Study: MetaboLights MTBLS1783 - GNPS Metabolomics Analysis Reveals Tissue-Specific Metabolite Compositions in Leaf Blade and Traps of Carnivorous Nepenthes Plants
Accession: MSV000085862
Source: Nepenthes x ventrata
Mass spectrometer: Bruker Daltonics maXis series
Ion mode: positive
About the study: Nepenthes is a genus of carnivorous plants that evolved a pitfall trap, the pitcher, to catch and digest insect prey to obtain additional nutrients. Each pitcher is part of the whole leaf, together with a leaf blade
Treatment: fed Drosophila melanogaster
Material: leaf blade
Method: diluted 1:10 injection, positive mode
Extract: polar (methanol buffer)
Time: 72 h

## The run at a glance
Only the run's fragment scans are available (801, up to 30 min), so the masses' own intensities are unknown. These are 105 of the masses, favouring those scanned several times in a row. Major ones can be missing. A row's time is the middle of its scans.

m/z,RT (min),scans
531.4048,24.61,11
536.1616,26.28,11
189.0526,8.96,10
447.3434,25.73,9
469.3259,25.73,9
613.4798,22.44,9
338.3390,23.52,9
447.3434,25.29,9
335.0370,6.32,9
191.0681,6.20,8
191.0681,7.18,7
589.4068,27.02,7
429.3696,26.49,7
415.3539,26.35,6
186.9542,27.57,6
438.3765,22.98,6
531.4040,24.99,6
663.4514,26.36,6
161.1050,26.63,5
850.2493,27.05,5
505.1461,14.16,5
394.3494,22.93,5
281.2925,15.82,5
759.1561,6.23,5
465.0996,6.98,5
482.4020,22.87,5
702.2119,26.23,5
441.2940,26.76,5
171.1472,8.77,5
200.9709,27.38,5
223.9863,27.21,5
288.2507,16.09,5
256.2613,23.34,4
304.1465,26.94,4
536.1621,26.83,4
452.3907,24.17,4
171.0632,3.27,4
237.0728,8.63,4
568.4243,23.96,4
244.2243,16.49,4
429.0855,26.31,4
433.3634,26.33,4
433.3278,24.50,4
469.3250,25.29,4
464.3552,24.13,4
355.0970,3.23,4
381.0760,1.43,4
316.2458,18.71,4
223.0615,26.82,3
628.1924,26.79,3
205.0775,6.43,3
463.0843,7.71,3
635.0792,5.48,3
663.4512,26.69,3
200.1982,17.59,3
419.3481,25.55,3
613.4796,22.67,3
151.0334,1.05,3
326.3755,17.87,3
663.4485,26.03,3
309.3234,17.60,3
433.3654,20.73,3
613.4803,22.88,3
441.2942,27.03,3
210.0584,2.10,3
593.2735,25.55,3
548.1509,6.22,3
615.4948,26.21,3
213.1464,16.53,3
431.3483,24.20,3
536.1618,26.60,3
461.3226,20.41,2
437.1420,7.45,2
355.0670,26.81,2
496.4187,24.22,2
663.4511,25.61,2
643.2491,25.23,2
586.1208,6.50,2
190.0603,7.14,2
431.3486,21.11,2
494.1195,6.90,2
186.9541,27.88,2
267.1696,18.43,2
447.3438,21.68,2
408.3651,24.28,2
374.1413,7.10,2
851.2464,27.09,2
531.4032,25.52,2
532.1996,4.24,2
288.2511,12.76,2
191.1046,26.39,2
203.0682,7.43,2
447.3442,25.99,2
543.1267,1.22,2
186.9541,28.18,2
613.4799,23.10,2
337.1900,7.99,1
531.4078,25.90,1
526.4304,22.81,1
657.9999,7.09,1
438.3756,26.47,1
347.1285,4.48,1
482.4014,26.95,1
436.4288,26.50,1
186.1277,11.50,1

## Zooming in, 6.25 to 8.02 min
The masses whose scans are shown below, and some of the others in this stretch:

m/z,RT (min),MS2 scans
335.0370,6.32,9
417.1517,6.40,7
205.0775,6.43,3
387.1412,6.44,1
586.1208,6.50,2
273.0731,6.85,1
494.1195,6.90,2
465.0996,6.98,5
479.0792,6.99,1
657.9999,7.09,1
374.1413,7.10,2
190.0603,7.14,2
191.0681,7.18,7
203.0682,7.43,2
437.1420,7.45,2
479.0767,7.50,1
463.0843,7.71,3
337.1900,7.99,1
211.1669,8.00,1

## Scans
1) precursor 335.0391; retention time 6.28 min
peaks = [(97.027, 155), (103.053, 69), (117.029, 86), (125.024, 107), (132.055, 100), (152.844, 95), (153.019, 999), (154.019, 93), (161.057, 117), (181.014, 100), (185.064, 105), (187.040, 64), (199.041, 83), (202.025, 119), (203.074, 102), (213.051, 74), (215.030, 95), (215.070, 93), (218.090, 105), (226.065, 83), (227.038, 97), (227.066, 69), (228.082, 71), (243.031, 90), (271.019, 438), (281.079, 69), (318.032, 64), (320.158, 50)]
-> C15H11O9+; most likely C15H10O9 as [M+H]+. No structure assigned. This scan alone may not settle the call. Confidence 0.73.
Peaks: 103.053: C8H7+ | 125.024: C6H5O3+ | 153.019: C7H5O4+ | 181.014: C8H5O5+ | 202.025: C11H6O4+•

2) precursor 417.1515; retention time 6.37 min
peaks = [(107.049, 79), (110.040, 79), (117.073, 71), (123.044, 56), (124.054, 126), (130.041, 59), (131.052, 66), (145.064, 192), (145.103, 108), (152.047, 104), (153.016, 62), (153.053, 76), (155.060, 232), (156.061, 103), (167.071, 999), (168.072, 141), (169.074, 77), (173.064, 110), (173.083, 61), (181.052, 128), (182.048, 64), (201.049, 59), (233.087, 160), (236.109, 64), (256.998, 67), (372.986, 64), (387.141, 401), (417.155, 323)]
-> The ion is C22H25O8+. This scan alone may not settle the call. Confidence 0.97.
Peaks: 107.049: C7H7O+ | 123.044: C7H7O2+ | 145.064: C10H9O+ | 152.047: C8H8O3+• | 167.071: C9H11O3+ | 387.141: C21H23O7+ | 417.155: C22H25O8+ precursor
Possible structures for C22H26O9 [M+H-H2O]+ (probability): Ciwujiatone, COc1cc(C(=O)C2COC(c3cc(OC)c(O)c(OC)c3)C2CO)cc(OC)c1O: 0.30 | not listed: 0.70

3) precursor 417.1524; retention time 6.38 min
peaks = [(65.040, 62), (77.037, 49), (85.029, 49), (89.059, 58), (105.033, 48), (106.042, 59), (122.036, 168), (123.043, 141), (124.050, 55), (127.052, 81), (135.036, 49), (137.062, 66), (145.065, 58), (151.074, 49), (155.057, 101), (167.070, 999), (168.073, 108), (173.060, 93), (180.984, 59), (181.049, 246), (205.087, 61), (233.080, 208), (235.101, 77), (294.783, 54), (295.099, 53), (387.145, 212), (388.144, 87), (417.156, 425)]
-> Tentative composition C22H25O8+. Confidence 0.53.
Peaks: 85.029: C4H5O2+ | 89.059: C4H9O2+ | 105.033: C7H5O+ | 122.036: C7H6O2+• | 123.043: C7H7O2+ | 145.065: C10H9O+ | 167.070: C9H11O3+ | 173.060: C11H9O2+ | 181.049: C9H9O4+ | 205.087: C12H13O3+ | 233.080: C13H13O4+ | 387.145: C21H23O7+ | 417.156: C22H25O8+ precursor

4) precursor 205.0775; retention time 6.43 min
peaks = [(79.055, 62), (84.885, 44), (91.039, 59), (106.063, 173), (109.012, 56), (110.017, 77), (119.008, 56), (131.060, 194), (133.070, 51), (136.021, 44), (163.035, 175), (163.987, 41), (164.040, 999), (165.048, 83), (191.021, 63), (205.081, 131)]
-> C11H13N2S+; most likely C11H12N2S as [M+H]+. No structure assigned. This scan alone may not settle the call. Confidence 0.83.
Peaks: 79.055: C6H7+ | 131.060: C8H7N2+ | 136.021: C7H6NS+ | 164.040: C8H8N2S+• | 165.048: C8H9N2S+ | 205.081: C11H13N2S+ precursor
Possible structures for C11H12N2S [M+H]+ (probability): 6-methyl-2-prop-2-enylsulfanyl-1H-benzimidazole, C=CCSc1nc2ccc(C)cc2[nH]1: 0.17 | not listed: 0.83

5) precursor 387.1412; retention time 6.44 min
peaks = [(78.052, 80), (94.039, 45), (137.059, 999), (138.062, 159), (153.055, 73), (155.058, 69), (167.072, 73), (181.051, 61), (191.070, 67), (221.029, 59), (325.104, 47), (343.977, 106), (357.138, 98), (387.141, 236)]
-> The ion is C21H23O7+. This scan alone may not settle the call. Confidence 0.90.
Peaks: 137.059: C8H9O2+ | 153.055: C8H9O3+ | 191.070: C11H11O3+ | 325.104: C19H17O5+ | 387.141: C21H23O7+ precursor

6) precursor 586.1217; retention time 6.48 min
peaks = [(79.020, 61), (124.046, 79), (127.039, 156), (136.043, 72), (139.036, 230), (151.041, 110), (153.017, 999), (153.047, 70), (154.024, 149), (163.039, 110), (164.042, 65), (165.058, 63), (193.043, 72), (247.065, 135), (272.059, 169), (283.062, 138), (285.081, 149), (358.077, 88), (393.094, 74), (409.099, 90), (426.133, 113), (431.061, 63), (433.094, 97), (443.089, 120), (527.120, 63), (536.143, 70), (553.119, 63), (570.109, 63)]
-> Tentative composition C24H28NO14S+. This scan alone may not settle the call. Confidence 0.79.
Peaks: 79.020: C2H7OS+ | 127.039: C6H7O3+ | 136.043: C4H10NO2S+ | 153.017: C7H5O4+ | 163.039: C9H7O3+ | 165.058: C6H13O3S+ | 247.065: C6H15O10+ | 285.081: C9H17O10+ | 393.094: C22H17O7+ | 443.089: C18H21NO10S+• | 527.120: C23H27O12S+ | 536.143: C24H26NO13+

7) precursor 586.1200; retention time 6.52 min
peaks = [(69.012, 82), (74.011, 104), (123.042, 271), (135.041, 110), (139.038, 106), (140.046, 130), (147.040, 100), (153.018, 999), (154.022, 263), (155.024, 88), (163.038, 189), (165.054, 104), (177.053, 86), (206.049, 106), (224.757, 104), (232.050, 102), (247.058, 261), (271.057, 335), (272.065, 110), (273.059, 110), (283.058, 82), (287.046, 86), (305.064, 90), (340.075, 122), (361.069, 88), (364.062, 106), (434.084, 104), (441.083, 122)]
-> Tentative composition C24H28NO14S+. This scan alone may not settle the call. Confidence 0.72.
Peaks: 139.038: C7H7O3+ | 140.046: C7H8O3+• | 153.018: C7H5O4+ | 163.038: C9H7O3+ | 165.054: C9H9O3+ | 206.049: C7H12NO4S+ | 271.057: C19H11S+ | 361.069: C21H13O6+

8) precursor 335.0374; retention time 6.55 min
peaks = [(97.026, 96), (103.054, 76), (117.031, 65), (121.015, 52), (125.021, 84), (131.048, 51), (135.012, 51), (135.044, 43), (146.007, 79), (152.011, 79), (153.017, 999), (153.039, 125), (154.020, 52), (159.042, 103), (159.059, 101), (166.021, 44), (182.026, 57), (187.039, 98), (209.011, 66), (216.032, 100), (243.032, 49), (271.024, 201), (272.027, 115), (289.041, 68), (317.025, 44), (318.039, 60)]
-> The ion is C15H11O9+. This scan alone may not settle the call. Confidence 0.92.
Peaks: 103.054: C8H7+ | 131.048: C9H7O+ | 135.044: C8H7O2+ | 153.017: C7H5O4+ | 187.039: C11H7O3+

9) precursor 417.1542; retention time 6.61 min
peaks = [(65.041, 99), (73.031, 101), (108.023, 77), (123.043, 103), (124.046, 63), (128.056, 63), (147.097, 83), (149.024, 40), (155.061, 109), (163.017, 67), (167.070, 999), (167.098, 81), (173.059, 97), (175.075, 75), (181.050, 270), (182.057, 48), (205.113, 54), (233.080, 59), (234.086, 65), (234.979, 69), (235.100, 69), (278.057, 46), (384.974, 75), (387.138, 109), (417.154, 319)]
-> C22H25O8+; most likely C22H24O8 as [M+H]+. No structure assigned. This scan alone may not settle the call. Confidence 0.73.
Peaks: 123.043: C7H7O2+ | 167.070: C9H11O3+ | 173.059: C11H9O2+ | 175.075: C11H11O2+ | 181.050: C9H9O4+ | 233.080: C13H13O4+ | 417.154: C22H25O8+ precursor

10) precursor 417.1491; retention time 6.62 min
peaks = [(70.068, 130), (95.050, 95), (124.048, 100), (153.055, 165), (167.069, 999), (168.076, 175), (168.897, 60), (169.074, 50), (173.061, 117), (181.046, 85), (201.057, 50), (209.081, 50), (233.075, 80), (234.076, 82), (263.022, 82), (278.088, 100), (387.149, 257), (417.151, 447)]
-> Tentative composition C22H25O8+. This scan alone may not settle the call. Confidence 0.76.
Peaks: 95.050: C6H7O+ | 153.055: C8H9O3+ | 167.069: C9H11O3+ | 173.061: C11H9O2+ | 209.081: C11H13O4+ | 417.151: C22H25O8+ precursor

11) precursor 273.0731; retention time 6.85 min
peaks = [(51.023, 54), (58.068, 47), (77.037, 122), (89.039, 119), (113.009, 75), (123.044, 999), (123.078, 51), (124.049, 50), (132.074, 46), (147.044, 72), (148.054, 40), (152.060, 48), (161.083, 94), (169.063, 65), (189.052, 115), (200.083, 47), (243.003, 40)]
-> C15H13O5+; most likely C15H12O5 as [M+H]+. No structure assigned. This scan alone may not settle the call. Confidence 0.73.
Peaks: 51.023: C4H3+ | 89.039: C7H5+ | 123.044: C7H7O2+ | 147.044: C9H7O2+
Possible structures (probability): Naringenin chalcone, O=C(C=Cc1ccc(O)cc1)c1c(O)cc(O)cc1O as [M+H]+: 0.08 | epicatechin, Oc1cc(O)c2c(c1)OC(c1ccc(O)c(O)c1)C(O)C2 as [M+H-H2O]+: 0.03 | not listed: 0.89

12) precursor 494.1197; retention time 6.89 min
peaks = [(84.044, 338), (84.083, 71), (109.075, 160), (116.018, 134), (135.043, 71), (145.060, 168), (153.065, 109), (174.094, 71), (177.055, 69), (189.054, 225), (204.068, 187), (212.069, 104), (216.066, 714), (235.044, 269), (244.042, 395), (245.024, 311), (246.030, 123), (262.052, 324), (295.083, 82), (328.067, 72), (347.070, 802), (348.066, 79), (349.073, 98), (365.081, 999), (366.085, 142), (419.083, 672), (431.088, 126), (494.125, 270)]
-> Tentative composition C21H24N3O9S+. Confidence 0.55.
Peaks: 84.044: C4H6NO+ | 109.075: C6H9N2+ | 135.043: C8H7O2+ | 145.060: C5H9N2O3+ | 153.065: C7H9N2O2+ | 174.094: C8H16NOS+ | 177.055: C10H9O3+ | 189.054: C11H9O3+ | 204.068: C8H14NO3S+ | 235.044: C8H11O8+ | 262.052: C13H12NO3S+ | 295.083: C11H19O7S+ | 347.070: C16H15N2O5S+ | 348.066: C15H14N3O5S+ | 365.081: C16H17N2O6S+ | 431.088: C20H19N2O7S+ | 494.125: C21H24N3O9S+ precursor
Possible structures for C21H23N3O9S [M+H]+ (probability): CC1=C(SCC(NC(=O)CCC(N)C(=O)O)C(=O)NCC(=O)O)C(=O)c2c(O)cccc2C1=O: 0.12 | not listed: 0.88

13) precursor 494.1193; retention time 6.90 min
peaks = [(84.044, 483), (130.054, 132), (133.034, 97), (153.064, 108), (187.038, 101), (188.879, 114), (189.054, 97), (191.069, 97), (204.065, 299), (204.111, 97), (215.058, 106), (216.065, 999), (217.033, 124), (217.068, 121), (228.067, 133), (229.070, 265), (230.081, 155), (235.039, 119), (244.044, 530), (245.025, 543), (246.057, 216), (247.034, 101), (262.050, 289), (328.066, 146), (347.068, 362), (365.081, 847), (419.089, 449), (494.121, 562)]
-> Tentative composition C21H24N3O9S+. Confidence 0.55.
Peaks: 84.044: C4H6NO+ | 189.054: C11H9O3+ | 204.065: C11H10NO3+ | 215.058: C6H15O6S+ | 217.033: C8H9O7+ | 228.067: C10H14NO3S+ | 229.070: C10H13O6+ | 245.025: C13H9O3S+ | 365.081: C16H17N2O6S+ | 419.089: C19H19N2O7S+ | 494.121: C21H24N3O9S+ precursor
Possible structures for C21H23N3O9S [M+H]+ (probability): CC1=C(SCC(NC(=O)CCC(N)C(=O)O)C(=O)NCC(=O)O)C(=O)c2c(O)cccc2C1=O: 0.12 | not listed: 0.88

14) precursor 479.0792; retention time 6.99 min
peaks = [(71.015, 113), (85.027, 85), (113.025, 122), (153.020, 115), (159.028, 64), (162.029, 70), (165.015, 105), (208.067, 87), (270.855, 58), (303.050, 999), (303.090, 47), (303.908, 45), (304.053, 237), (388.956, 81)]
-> [M+H]+ of C21H18O13; a weak lead is Quercetin-3-O-glucuronide, O=C(O)C1OC(Oc2c(-c3ccc(O)c(O)c3)oc3cc(O)cc(O)c3c2=O)C(O)C(O)C1O or something close to it. Confidence 0.56. Likely class: Flavonoids. This scan alone may not settle the call.
Peaks: 85.027: C4H5O2+ | 159.028: C6H7O5+ | 303.050: C15H11O7+
Possible structures for C21H18O13 [M+H]+ (probability): Quercetin-3-O-glucuronide, O=C(O)C1OC(Oc2c(-c3ccc(O)c(O)c3)oc3cc(O)cc(O)c3c2=O)C(O)C(O)C1O: 0.35 | not listed: 0.65

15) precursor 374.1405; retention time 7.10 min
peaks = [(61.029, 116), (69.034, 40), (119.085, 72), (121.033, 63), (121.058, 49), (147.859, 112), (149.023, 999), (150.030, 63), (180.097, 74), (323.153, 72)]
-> Tentative composition C16H24NO9+. This scan alone may not settle the call. Confidence 0.68.
Peaks: 61.029: C2H5O2+ | 69.034: C4H5O+ | 119.085: C9H11+ | 149.023: C8H5O3+
Possible structures for C16H20O9 [M+NH4]+ (probability): CCOC(=O)c1ccccc1C(=O)OC1OC(CO)C(O)C(O)C1O (in silico): 0.10 | not listed: 0.90

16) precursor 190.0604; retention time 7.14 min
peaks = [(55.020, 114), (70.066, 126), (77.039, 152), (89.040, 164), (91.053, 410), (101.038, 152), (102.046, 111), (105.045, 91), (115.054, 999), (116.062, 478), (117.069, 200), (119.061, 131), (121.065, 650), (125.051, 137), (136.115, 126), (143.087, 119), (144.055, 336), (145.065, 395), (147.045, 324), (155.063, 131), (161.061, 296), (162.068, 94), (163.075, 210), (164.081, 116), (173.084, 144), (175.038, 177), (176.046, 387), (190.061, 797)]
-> Tentative composition C9H8N3O2+. This scan alone may not settle the call.

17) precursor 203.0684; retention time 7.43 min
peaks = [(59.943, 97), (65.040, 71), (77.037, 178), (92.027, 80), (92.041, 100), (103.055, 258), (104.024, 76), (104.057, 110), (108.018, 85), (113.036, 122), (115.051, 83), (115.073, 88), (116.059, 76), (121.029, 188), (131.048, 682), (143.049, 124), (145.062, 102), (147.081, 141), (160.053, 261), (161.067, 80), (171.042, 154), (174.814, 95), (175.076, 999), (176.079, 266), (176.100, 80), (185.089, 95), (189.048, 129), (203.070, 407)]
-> Tentative composition C12H11O3+. This scan alone may not settle the call. Confidence 0.89.
Peaks: 103.055: C8H7+ | 121.029: C7H5O2+ | 131.048: C9H7O+ | 143.049: C10H7O+ | 147.081: C10H11O+ | 171.042: C11H7O2+ | 175.076: C11H11O2+ | 203.070: C12H11O3+ precursor

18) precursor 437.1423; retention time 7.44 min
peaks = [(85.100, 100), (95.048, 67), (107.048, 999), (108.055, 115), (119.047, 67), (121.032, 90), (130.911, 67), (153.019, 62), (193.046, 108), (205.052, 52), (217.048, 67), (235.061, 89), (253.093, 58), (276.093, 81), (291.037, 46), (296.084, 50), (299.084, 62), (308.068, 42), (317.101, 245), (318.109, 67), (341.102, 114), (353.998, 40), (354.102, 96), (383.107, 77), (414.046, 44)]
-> [M+H]+ of C21H24O10; a weak lead is Nothofagin, O=C(CCc1ccc(O)cc1)c1c(O)cc(O)c(C2OC(CO)C(O)C(O)C2O)c1O or something close to it. Confidence 0.53.
Peaks: 85.100: C6H13+ | 95.048: C6H7O+ | 107.048: C7H7O+ | 217.048: C12H9O4+ | 235.061: C12H11O5+ | 317.101: C17H17O6+ | 341.102: C19H17O6+

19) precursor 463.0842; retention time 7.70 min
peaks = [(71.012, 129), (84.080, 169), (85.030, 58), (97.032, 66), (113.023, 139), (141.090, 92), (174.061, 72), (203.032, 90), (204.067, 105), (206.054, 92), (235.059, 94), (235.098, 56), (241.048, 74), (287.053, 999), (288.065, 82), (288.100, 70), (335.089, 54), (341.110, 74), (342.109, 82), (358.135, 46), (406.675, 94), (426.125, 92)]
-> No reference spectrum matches. No formula scored well. Precursor loses C6H8O6 to 287.053. Fragments with one fitting formula: 113.023 C5H5O3+, 84.080 C5H10N+, 71.012 C3H3O2+.

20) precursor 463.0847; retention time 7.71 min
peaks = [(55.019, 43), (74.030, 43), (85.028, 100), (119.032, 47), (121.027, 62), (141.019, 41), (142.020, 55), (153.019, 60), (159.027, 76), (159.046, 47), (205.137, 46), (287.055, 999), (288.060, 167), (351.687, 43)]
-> C21H19O12+; most likely C21H18O12 as [M+H]+. No structure assigned. Confidence 0.81. Likely class: Flavonoids. This scan alone may not settle the call.
Peaks: 85.028: C4H5O2+ | 121.027: C7H5O2+ | 141.019: C6H5O4+ | 153.019: C7H5O4+ | 287.055: C15H11O6+
Possible structures for C21H18O12 [M+H]+ (probability): Scutellarein-7-glucuronide, O=C(O)C1OC(Oc2cc3oc(-c4ccc(O)cc4)cc(=O)c3c(O)c2O)C(O)C(O)C1O: 0.09 | Kaempferol 3-glucuronide, O=C(O)C1OC(Oc2c(-c3ccc(O)cc3)oc3cc(O)cc(O)c3c2=O)C(O)C(O)C1O: 0.07 | Luteolin 3'-o-glucuronide, O=C(O)C1OC(Oc2cc(-c3cc(=O)c4c(O)cc(O)cc4o3)ccc2O)C(O)C(O)C1O: 0.03 | not listed: 0.81

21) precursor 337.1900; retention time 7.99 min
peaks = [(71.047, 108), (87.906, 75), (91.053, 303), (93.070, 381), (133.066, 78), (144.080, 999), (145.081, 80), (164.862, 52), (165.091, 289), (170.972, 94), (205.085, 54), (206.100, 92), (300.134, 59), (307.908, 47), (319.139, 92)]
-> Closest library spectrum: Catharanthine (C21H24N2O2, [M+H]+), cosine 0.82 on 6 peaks; too weak to name it. No formula scored well. Fragments with one fitting formula: 144.080 C10H10N+, 93.070 C7H9+.

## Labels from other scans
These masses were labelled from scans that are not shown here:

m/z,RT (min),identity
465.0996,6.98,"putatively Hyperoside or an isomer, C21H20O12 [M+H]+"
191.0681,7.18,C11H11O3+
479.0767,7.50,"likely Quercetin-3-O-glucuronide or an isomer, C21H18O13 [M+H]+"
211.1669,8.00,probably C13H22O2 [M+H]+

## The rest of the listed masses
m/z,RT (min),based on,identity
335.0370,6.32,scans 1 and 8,probably C15H10O9 [M+H]+
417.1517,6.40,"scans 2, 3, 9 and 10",probably C22H24O8 [M+H]+
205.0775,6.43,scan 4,probably C11H12N2S [M+H]+
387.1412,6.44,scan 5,probably C21H23O7+
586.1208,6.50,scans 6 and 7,tentatively C24H28NO14S+
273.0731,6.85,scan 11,probably C15H12O5 [M+H]+
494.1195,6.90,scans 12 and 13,tentatively C21H24N3O9S+
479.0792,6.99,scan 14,"tentatively Quercetin-3-O-glucuronide or an isomer, C21H18O13 [M+H]+"
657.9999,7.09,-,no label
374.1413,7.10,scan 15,tentatively C16H24NO9+
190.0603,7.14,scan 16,tentatively C9H8N3O2+
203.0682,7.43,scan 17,tentatively C12H11O3+
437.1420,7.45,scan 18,"tentatively Nothofagin or an isomer, C21H24O10 [M+H]+"
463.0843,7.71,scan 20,probably C21H18O12 [M+H]+
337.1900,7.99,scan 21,no label